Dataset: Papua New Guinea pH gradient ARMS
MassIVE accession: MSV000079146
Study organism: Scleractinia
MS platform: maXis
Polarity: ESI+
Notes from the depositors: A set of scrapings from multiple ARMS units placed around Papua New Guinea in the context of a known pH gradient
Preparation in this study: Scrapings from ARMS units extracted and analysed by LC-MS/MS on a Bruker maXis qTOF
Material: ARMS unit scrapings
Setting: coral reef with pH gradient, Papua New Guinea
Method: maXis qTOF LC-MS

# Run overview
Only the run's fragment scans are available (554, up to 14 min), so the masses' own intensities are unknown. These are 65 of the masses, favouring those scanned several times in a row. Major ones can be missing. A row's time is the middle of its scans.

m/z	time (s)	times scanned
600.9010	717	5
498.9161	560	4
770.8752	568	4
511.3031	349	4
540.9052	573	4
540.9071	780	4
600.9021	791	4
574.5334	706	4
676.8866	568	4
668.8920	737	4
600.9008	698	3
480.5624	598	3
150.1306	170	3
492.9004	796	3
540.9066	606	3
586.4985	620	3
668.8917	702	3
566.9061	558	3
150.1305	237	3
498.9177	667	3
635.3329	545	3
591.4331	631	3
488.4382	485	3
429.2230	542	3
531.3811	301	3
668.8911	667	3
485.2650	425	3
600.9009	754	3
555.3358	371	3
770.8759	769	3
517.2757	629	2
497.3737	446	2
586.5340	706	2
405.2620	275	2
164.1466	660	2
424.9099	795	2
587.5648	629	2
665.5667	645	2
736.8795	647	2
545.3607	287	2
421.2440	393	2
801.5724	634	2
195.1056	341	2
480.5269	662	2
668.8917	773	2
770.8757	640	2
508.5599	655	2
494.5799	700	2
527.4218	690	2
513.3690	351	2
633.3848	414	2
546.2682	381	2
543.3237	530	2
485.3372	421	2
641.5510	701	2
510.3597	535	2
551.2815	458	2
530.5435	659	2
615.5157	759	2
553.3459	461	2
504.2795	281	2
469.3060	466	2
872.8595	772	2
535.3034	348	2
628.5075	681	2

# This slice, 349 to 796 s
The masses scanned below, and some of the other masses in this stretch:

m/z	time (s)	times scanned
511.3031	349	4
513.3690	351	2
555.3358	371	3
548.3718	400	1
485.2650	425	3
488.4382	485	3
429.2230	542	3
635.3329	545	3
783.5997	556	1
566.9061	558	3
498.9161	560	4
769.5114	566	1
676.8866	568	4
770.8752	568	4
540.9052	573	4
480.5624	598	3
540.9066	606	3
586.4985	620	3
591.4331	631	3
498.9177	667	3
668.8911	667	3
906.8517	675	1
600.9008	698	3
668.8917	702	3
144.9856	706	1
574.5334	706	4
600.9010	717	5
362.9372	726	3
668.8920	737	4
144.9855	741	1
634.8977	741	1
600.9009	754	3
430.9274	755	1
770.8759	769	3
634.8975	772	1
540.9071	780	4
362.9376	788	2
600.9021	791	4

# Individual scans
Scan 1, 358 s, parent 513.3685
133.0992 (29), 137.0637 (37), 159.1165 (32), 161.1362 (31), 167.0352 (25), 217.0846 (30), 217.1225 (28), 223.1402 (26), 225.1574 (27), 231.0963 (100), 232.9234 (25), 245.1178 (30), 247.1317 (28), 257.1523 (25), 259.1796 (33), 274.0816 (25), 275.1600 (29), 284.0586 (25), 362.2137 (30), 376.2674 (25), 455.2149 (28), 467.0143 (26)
Tentative composition C24H54N2O7P+. Another ion of the same compound would help confirm this.

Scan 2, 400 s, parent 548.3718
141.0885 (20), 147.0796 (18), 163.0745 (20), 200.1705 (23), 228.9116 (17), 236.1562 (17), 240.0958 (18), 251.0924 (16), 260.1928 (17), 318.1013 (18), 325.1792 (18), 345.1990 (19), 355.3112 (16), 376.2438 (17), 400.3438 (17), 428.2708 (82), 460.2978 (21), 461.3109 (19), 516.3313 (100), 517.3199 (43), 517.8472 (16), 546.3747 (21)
Tentative composition C28H55NO7P+. This scan alone may not settle the call.

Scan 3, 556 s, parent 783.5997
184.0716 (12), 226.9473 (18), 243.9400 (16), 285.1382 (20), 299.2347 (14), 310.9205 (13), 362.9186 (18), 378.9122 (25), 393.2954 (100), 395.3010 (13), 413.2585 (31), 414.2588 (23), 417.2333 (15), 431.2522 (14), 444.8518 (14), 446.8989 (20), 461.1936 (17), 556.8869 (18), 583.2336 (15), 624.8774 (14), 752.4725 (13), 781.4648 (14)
Tentative composition C44H84N2O7P+. Another ion of the same compound would help confirm this.

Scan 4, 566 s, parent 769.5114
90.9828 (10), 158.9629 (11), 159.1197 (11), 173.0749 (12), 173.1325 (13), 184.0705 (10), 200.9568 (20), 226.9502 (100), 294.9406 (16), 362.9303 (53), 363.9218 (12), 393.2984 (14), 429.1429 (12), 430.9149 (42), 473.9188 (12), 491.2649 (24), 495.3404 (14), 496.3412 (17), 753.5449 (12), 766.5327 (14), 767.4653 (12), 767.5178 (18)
Tentative composition C41H74N2O9P+.

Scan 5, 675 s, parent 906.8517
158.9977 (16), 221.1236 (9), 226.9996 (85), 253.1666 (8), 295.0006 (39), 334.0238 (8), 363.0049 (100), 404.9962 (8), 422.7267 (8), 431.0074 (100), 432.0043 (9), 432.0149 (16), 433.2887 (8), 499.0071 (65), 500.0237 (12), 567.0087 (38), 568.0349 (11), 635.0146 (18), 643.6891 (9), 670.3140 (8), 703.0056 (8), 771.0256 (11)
Tentative composition C57H112NO6+. Some main peaks are unassigned, so the spectrum may be mixed.

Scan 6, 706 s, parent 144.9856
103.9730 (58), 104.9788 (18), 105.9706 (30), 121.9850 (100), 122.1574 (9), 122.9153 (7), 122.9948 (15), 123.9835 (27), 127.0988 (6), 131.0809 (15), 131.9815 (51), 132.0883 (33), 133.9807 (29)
Reads as inorganic or metal-containing ion. This scan alone may not settle the call. Estimated probability 0.63.

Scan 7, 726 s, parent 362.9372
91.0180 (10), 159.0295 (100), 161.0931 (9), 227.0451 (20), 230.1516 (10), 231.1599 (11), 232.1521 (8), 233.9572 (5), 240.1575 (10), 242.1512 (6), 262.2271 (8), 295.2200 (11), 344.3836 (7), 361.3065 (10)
Reads as inorganic or metal-containing ion. This scan alone may not settle the call. Estimated probability 0.73.

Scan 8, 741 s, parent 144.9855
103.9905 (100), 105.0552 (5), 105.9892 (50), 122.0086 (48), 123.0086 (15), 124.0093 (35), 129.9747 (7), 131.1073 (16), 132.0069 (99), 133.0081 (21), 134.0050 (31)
Reads as inorganic or metal-containing ion. This scan alone may not settle the call. Estimated probability 0.69.

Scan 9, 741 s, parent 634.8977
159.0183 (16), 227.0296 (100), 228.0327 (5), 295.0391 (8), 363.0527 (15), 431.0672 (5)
Reads as inorganic or metal-containing ion. This scan alone may not settle the call. Estimated probability 0.63.

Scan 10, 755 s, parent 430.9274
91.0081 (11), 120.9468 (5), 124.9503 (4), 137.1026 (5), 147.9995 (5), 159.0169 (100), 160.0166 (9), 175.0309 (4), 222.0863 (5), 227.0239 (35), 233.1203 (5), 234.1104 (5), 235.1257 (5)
Reads as inorganic or metal-containing ion. This scan alone may not settle the call. Estimated probability 0.73.

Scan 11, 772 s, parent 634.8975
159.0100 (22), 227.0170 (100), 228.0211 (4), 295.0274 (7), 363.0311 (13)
Reads as inorganic or metal-containing ion. This scan alone may not settle the call. Estimated probability 0.69.

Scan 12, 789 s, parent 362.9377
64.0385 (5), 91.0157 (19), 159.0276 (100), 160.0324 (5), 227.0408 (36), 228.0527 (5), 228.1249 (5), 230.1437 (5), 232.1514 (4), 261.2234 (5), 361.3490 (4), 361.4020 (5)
Reads as inorganic or metal-containing ion. This scan alone may not settle the call. Estimated probability 0.69.

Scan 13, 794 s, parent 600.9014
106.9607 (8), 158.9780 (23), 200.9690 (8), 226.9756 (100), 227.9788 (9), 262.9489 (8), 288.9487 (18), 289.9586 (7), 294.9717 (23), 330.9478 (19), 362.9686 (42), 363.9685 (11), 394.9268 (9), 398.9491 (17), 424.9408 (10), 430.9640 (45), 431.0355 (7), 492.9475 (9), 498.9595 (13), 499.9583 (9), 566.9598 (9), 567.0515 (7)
Reads as inorganic or metal-containing ion. This scan alone may not settle the call. Estimated probability 0.78.

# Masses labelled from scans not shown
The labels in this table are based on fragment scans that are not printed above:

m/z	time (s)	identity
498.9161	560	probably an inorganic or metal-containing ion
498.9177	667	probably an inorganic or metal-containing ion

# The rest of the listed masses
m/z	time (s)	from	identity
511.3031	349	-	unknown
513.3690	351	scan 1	tentatively C24H54N2O7P+
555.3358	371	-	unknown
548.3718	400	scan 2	tentatively C28H55NO7P+
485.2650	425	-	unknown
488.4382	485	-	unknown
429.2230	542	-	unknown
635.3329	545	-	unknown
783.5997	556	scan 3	tentatively C44H84N2O7P+
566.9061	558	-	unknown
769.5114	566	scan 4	tentatively C41H74N2O9P+
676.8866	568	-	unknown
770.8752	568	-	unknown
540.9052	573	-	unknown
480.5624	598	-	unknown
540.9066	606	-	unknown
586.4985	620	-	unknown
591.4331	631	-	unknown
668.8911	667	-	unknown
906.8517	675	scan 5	tentatively C57H112NO6+ (the spectrum may be mixed)
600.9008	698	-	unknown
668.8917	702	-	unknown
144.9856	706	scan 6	probably an inorganic or metal-containing ion
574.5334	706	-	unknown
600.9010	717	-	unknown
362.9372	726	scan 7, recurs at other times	probably an inorganic or metal-containing ion (perhaps background, or a peak's tail)
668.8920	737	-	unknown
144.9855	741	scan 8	probably an inorganic or metal-containing ion
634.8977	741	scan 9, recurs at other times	probably an inorganic or metal-containing ion (perhaps background, or a peak's tail)
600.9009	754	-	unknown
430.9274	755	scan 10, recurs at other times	probably an inorganic or metal-containing ion (perhaps background, or a peak's tail)
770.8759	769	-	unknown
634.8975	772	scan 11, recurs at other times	probably an inorganic or metal-containing ion (perhaps background, or a peak's tail)
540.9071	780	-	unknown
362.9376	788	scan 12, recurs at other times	probably an inorganic or metal-containing ion (perhaps background, or a peak's tail)
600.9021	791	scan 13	probably an inorganic or metal-containing ion